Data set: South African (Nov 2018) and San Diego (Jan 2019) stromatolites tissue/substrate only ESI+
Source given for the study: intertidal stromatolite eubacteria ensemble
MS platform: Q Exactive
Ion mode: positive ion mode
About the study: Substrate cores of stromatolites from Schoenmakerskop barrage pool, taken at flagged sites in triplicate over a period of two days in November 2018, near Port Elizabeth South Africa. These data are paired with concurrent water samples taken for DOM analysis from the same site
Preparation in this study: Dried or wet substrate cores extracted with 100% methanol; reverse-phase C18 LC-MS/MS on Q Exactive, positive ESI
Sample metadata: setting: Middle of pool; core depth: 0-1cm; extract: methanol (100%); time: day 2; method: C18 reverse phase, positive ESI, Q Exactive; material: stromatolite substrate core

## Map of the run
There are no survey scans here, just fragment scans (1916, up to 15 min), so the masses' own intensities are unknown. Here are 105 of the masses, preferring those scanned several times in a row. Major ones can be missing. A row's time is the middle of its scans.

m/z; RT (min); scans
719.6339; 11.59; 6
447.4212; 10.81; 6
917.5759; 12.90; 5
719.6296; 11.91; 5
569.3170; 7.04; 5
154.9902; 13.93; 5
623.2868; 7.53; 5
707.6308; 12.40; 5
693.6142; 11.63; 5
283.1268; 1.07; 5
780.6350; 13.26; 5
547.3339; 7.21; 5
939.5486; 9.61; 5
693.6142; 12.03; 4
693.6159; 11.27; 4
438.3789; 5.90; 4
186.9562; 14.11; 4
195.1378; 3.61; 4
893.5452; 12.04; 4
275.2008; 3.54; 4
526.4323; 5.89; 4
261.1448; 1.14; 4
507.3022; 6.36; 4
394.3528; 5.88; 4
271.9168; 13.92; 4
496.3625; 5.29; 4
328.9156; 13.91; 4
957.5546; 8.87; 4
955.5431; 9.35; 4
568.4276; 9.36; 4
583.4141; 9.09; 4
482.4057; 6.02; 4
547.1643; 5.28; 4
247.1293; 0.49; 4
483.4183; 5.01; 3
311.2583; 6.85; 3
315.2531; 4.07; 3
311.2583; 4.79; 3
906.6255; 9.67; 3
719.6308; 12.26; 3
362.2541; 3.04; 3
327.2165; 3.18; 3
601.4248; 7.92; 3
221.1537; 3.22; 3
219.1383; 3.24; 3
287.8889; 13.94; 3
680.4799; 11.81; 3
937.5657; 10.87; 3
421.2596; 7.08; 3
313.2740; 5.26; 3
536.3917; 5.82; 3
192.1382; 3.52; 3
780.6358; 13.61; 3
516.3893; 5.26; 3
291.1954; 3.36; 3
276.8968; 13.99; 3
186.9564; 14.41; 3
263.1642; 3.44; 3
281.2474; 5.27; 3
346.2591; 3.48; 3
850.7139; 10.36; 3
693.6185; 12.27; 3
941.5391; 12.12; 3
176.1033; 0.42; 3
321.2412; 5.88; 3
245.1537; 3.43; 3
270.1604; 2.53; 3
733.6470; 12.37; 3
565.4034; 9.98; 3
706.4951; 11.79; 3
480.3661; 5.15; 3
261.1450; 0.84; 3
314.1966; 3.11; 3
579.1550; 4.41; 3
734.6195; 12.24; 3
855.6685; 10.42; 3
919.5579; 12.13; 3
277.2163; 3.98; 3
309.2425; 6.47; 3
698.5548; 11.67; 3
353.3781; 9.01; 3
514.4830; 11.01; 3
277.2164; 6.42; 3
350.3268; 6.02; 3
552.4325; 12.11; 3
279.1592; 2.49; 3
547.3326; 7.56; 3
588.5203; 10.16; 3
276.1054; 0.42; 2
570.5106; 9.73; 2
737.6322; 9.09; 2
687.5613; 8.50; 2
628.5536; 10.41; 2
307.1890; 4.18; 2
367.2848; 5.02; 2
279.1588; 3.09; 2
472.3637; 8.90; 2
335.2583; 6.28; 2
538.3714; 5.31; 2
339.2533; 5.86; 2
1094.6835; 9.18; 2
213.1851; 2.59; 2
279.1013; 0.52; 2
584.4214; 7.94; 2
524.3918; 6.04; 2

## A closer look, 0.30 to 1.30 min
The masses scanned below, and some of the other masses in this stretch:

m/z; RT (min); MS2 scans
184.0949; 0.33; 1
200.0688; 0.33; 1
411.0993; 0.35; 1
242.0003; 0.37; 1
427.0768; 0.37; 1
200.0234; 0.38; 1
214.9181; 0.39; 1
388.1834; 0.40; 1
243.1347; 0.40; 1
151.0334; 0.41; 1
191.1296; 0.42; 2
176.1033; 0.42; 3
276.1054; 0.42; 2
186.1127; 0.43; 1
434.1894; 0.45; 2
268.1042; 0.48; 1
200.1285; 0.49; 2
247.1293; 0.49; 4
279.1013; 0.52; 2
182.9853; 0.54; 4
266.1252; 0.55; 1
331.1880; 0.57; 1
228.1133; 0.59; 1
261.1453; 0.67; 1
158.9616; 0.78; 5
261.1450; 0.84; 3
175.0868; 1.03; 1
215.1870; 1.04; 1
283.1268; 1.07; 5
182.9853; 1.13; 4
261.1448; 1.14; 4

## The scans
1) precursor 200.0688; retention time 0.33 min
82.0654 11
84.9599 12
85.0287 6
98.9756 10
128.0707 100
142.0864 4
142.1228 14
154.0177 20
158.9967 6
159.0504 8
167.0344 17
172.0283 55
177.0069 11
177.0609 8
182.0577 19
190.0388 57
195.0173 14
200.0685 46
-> Precursor loses H2O to 182.0577. Fragments with one fitting formula: 85.0287 C4H5O2+, 82.0654 C5H8N+.

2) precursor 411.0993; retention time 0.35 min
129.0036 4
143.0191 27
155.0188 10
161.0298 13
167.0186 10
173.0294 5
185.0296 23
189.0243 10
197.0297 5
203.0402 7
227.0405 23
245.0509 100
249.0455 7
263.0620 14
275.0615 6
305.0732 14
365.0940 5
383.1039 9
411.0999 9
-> Candidate ion formulas, none certain: C12H19N4O12+ 0.69; C19H18F3N2O3S+ 0.23. If right, neutral C12H18N4O12, [M+H]+. Assuming C12H19N4O12+: fragment formulas: 383.1039 C11H19N4O11+, 365.0940 C11H17N4O10+, 305.0732 C9H13N4O8+, 167.0186 C4H7O7+.

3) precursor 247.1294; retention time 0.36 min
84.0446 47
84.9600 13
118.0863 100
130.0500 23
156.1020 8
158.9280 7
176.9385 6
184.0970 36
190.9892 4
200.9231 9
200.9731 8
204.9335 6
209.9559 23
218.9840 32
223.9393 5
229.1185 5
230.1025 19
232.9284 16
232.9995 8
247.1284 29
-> C10H19N2O5+; most likely C10H18N2O5 as [M+H]+. No structure assigned. A better scan would help confirm this. Estimated probability 0.80.
Peak formulas, by exact mass: 84.0446 C4H6NO+ | 118.0863 C5H12NO2+ | 130.0500 C5H8NO3+ | 156.1020 C8H14NO2+ (C2H5NO3 lost) | 184.0970 C9H14NO3+ (CH5NO2 lost) | 229.1185 C10H17N2O4+ (H2O lost) | 230.1025 C10H16NO5+ (NH3 lost) | 247.1284 C10H19N2O5+ (precursor)
Candidates for C10H18N2O5 [M+H]+, with the chance of each: 2-amino-5-[[(1S)-1-carboxybutyl]amino]-5-oxopentanoic acid, CCCC(NC(=O)CCC(N)C(=O)O)C(=O)O (0.28) | gamma-glutamylvaline, CC(C)C(NC(=O)CCC(N)C(=O)O)C(=O)O (0.24) | other (0.48)

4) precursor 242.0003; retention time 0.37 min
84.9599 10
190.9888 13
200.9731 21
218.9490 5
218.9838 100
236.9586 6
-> Reads as inorganic or metal-containing ion. Estimated probability 0.80.

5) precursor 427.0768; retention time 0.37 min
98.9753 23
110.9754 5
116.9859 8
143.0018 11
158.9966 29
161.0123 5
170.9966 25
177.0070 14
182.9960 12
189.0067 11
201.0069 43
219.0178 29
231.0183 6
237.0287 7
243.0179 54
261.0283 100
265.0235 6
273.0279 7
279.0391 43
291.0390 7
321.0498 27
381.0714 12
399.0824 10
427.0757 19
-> Reads as metal adduct ion. Estimated probability 0.58.

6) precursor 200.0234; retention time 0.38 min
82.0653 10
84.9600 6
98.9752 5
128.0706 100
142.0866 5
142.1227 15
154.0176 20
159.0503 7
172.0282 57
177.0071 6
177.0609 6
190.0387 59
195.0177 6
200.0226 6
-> Precursor loses CO to 172.0282, CH2O2 to 154.0176.

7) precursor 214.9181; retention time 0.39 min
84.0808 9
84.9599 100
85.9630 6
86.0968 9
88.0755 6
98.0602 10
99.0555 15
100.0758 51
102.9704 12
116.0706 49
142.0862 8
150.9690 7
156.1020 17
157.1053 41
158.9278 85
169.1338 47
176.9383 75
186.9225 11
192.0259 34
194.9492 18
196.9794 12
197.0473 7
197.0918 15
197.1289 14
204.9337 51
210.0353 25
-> Reads as inorganic or metal-containing ion. A better scan would help confirm this. Estimated probability 0.78.

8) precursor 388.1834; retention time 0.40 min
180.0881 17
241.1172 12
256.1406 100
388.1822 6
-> C15H26N5O7+; most likely C15H25N5O7 as [M+H]+. No structure assigned. Estimated probability 0.80.
Peak formulas, by exact mass: 180.0881 C7H10N5O+ | 241.1172 C9H15N5O3+• | 256.1406 C10H18N5O3+ | 388.1822 C15H26N5O7+ (precursor)

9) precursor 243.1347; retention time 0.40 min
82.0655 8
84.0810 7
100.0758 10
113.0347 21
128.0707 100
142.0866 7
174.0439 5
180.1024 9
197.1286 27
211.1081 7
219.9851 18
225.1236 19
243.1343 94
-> C11H19N2O4+; most likely C11H18N2O4 as [M+H]+. No structure assigned. Estimated probability 0.83. Likely class: Carboxylic acids and derivatives.
Peak formulas, by exact mass: 82.0655 C5H8N+ | 84.0810 C5H10N+ | 100.0758 C5H10NO+ | 113.0347 C4H5N2O2+ | 128.0707 C6H10NO2+ | 142.0866 C7H12NO2+ | 180.1024 C10H14NO2+ (CH5NO2 lost) | 197.1286 C10H17N2O2+ (CH2O2 lost) | 211.1081 C10H15N2O3+ (CH4O lost) | 225.1236 C11H17N2O3+ (H2O lost) | 243.1343 C11H19N2O4+ (precursor)

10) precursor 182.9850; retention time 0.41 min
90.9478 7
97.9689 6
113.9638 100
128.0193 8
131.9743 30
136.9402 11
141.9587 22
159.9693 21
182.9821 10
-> Reads as inorganic or metal-containing ion. Estimated probability 0.80.

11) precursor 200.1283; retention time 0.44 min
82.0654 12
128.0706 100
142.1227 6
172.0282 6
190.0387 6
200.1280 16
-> C10H18NO3+; most likely C10H17NO3 as [M+H]+. No structure assigned. Estimated probability 0.96.
Peak formulas, by exact mass: 82.0654 C5H8N+ | 128.0706 C6H10NO2+ (C4H8O lost) | 142.1227 C8H16NO+ (C2H2O2 lost) | 200.1280 C10H18NO3+ (precursor)
Candidates for C10H17NO3 [M+H]+, with the chance of each: CCC(=O)CC1CCCC(C(=O)O)N1 (in silico) (0.14) | other (0.86)

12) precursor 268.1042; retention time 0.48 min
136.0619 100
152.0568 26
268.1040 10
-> C10H14N5O4+; most likely C10H13N5O4 as [M+H]+. No structure assigned. Estimated probability 0.71.
Peak formulas, by exact mass: 136.0619 C5H6N5+ | 152.0568 C5H6N5O+ | 268.1040 C10H14N5O4+ (precursor)
Candidates for C10H13N5O4 [M+H]+, with the chance of each: 2-(hydroxymethyl)-5-(2-imino-1H-purin-9-yl)oxolane-3,4-diol, N=c1nc2c(c[nH]1)ncn2C1OC(CO)C(O)C1O (0.08) | Adenosine, Nc1ncnc2c1ncn2C1OC(CO)C(O)C1O (0.06) | 2-(6-aminopurin-9-yl)-5-methoxyoxolane-3,4-diol, COC1OC(n2cnc3c(N)ncnc32)C(O)C1O (0.06) | other (0.80)

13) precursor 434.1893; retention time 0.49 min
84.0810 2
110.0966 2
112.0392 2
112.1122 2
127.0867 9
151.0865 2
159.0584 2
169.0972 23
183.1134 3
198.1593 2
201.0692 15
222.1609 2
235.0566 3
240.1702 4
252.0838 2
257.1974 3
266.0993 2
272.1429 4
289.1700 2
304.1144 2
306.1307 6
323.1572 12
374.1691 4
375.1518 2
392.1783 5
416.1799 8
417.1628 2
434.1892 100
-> C17H32N5O4S2+; most likely C17H31N5O4S2 as [M+H]+. No structure assigned. Estimated probability 0.85.
Peak formulas, by exact mass: 84.0810 C5H10N+ | 110.0966 C7H12N+ | 112.0392 C5H6NO2+ | 112.1122 C7H14N+ | 127.0867 C6H11N2O+ | 151.0865 C8H11N2O+ | 159.0584 C6H11N2OS+ | 169.0972 C8H13N2O2+ | 183.1134 C9H15N2O2+ | 198.1593 C10H20N3O+ | 222.1609 C12H20N3O+ | 235.0566 C8H15N2O2S2+ | 240.1702 C12H22N3O2+ | 257.1974 C12H25N4O2+ | 266.0993 C9H20N3O2S2+ | 272.1429 C12H22N3O2S+ | 289.1700 C12H25N4O2S+ | 304.1144 C12H22N3O2S2+ | 306.1307 C12H24N3O2S2+ | 323.1572 C12H27N4O2S2+ | 374.1691 C15H28N5O2S2+ (C2H4O2 lost) | 375.1518 C15H27N4O3S2+ (C2H5NO lost) | 392.1783 C15H30N5O3S2+ (C2H2O lost) | 416.1799 C17H30N5O3S2+ (H2O lost) | 417.1628 C17H29N4O4S2+ (NH3 lost) | 434.1892 C17H32N5O4S2+ (precursor)

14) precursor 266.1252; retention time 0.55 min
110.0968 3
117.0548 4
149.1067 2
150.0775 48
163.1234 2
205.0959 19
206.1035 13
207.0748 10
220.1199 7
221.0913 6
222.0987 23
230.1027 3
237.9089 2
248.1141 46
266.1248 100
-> C11H16N5O3+; most likely C11H15N5O3 as [M+H]+. No structure assigned. Estimated probability 0.86.
Peak formulas, by exact mass: 110.0968 C7H12N+ | 117.0548 C5H9O3+ | 149.1067 C9H13N2+ | 150.0775 C6H8N5+ | 163.1234 C10H15N2+ | 205.0959 C9H11N5O+• | 206.1035 C9H12N5O+ (C2H4O2 lost) | 207.0748 C8H9N5O2+• | 220.1199 C10H14N5O+ (CH2O2 lost) | 222.0987 C9H12N5O2+ (C2H4O lost) | 248.1141 C11H14N5O2+ (H2O lost) | 266.1248 C11H16N5O3+ (precursor)
Candidates for C11H15N5O3 [M+H]+, with the chance of each: CC(O)C(O)c1cnc2[nH]c(N(C)C)nc(=O)c2n1 (in silico) (0.16) | other (0.84)

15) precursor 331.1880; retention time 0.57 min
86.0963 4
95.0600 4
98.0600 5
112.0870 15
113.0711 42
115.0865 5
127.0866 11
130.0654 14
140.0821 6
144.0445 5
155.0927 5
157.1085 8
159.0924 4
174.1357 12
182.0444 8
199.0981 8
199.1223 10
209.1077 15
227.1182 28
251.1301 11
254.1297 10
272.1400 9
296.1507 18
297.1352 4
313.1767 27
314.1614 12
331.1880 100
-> Best formula C16H22N6O2 as [M+H]+; not identified further.
Peak formulas, by exact mass: 86.0963 C5H12N+ | 95.0600 C5H7N2+ | 98.0600 C5H8NO+ | 112.0870 C5H10N3+ | 113.0711 C5H9N2O+ | 115.0865 C5H11N2O+ | 127.0866 C6H11N2O+ | 130.0654 C9H8N+ | 140.0821 C6H10N3O+ | 144.0445 C9H6NO+ | 155.0927 C6H11N4O+ | 157.1085 C6H13N4O+ | 159.0924 C10H11N2+ | 174.1357 C6H16N5O+ | 199.0981 C11H11N4+ | 199.1223 C13H15N2+ | 209.1077 C14H13N2+ | 227.1182 C14H15N2O+ | 251.1301 C15H15N4+ | 254.1297 C15H16N3O+ (CH7N3O lost) | 272.1400 C15H18N3O2+ (CH5N3 lost) | 296.1507 C16H18N5O+ (H2O + NH3 lost) | 313.1767 C16H21N6O+ (H2O lost) | 314.1614 C16H20N5O2+ (NH3 lost) | 331.1880 C16H23N6O2+ (precursor)

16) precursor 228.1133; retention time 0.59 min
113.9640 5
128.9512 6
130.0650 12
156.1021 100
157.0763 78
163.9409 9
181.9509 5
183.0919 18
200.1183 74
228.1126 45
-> Tentative composition C13H14N3O+. Estimated probability 0.61.
Peak formulas, by exact mass: 130.0650 C9H8N+ (C4H6N2O lost) | 157.0763 C10H9N2+ (C3H5NO lost) | 183.0919 C12H11N2+ (CH3NO lost) | 200.1183 C12H14N3+ (CO lost) | 228.1126 C13H14N3O+ (precursor)

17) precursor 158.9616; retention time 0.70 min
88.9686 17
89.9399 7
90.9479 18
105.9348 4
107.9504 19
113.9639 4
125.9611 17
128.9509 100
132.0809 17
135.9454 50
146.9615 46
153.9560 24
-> Reads as salt cluster ion. Estimated probability 0.80.

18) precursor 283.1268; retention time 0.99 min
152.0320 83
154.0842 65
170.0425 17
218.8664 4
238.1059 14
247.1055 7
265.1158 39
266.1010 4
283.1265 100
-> [M+Na]+ of C11H20N2O5; a weak lead is gamma-Glutamylleucine, CC(C)CC(NC(=O)CCC(N)C(=O)O)C(=O)O or something close to it. Estimated probability 0.54.
Peak formulas, by exact mass: 152.0320 C5H7NNaO3+ | 154.0842 C6H13NNaO2+ | 170.0425 C5H9NNaO4+ | 238.1059 C10H17NNaO4+ (CH3NO lost) | 265.1158 C11H18N2NaO4+ (H2O lost) | 266.1010 C11H17NNaO5+ (NH3 lost) | 283.1265 C11H20N2NaO5+ (precursor)
Candidates for C11H20N2O5 [M+Na]+, with the chance of each: gamma-Glutamylleucine, CC(C)CC(NC(=O)CCC(N)C(=O)O)C(=O)O (0.15) | gamma-Glu-Ile, CCC(C)C(NC(=O)CCC(N)C(=O)O)C(=O)O (0.05) | other (0.80)

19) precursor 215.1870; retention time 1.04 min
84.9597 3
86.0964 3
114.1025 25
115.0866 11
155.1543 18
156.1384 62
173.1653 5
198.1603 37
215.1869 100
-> C10H23N4O+; most likely C10H22N4O as [M+H]+. No structure assigned. Estimated probability 0.98.
Peak formulas, by exact mass: 86.0964 C5H12N+ | 114.1025 C5H12N3+ | 115.0866 C5H11N2O+ | 155.1543 C9H19N2+ (CH4N2O lost) | 156.1384 C9H18NO+ (CH5N3 lost) | 173.1653 C9H21N2O+ (CH2N2 lost) | 198.1603 C10H20N3O+ (NH3 lost) | 215.1869 C10H23N4O+ (precursor)
Candidates for C10H22N4O [M+H]+, with the chance of each: CC(C)CC(=O)NCCCCNC(=N)N (in silico) (0.10) | N-[4-(diaminomethylideneamino)butyl]pentanamide, CCCCC(=O)NCCCCNC(=N)N (in silico) (0.03) | other (0.87)

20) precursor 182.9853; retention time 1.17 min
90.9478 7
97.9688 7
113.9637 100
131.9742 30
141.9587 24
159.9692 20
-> Reads as inorganic or metal-containing ion. Estimated probability 0.80.

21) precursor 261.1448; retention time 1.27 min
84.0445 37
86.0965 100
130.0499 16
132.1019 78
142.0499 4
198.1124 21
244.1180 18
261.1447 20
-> This mass peaks at the same time as that of scan 18, and the two masses fit one molecule, C11H20N2O5, as [M+Na]+ there and [M+H]+ here. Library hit: gamma-Glutamylleucine; C11H20N2O5; [M+H]+; CC(C)CC(NC(=O)CCC(N)C(=O)O)C(=O)O. Regioisomers cannot be ruled out by MS2.
Peak formulas, by exact mass: 84.0445 C4H6NO+ | 86.0965 C5H12N+ | 130.0499 C5H8NO3+ | 132.1019 C6H14NO2+ | 142.0499 C6H8NO3+ | 198.1124 C10H16NO3+ (CH5NO2 lost) | 244.1180 C11H18NO5+ (NH3 lost) | 261.1447 C11H21N2O5+ (precursor)

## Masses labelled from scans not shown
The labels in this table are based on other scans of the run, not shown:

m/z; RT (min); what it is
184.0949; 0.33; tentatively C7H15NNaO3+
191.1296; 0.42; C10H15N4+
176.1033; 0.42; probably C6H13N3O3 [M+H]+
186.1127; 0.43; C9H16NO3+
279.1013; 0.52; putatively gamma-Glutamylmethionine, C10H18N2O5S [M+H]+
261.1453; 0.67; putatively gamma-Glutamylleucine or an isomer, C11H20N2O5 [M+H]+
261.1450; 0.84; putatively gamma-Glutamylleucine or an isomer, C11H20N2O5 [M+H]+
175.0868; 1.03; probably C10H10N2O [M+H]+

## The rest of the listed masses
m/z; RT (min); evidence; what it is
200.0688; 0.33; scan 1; unknown
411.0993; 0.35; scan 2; unknown
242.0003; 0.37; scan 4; probably an inorganic or metal-containing ion
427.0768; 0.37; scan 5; probably a metal adduct ion
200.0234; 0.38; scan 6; unknown
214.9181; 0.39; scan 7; probably an inorganic or metal-containing ion
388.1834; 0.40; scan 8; probably C15H25N5O7 [M+H]+
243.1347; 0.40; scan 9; probably C11H18N2O4 [M+H]+
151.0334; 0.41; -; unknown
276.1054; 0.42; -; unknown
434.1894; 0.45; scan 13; probably C17H31N5O4S2 [M+H]+
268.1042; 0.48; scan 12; probably C10H13N5O4 [M+H]+
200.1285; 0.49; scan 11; probably C10H17NO3 [M+H]+
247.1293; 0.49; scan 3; probably C10H18N2O5 [M+H]+
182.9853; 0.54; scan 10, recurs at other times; probably an inorganic or metal-containing ion (perhaps background, or a peak's tail)
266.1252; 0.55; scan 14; probably C11H15N5O3 [M+H]+
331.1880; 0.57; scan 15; probably C16H22N6O2 [M+H]+
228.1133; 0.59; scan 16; tentatively C13H14N3O+
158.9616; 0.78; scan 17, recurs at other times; probably a salt cluster ion (perhaps background, or a peak's tail)
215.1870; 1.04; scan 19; probably C10H22N4O [M+H]+
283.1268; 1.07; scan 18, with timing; probably [M+Na]+ of the molecule that gives 261.1448 (putatively gamma-Glutamylleucine or an isomer)
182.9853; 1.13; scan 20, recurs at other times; probably an inorganic or metal-containing ion (perhaps background, or a peak's tail)
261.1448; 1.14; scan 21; putatively gamma-Glutamylleucine or an isomer, C11H20N2O5 [M+H]+

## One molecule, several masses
- At 1.14 min, 2 masses probably come from one molecule, putatively gamma-Glutamylleucine or an isomer (C11H20N2O5): 261.1448 [M+H]+ and 283.1268 [M+Na]+.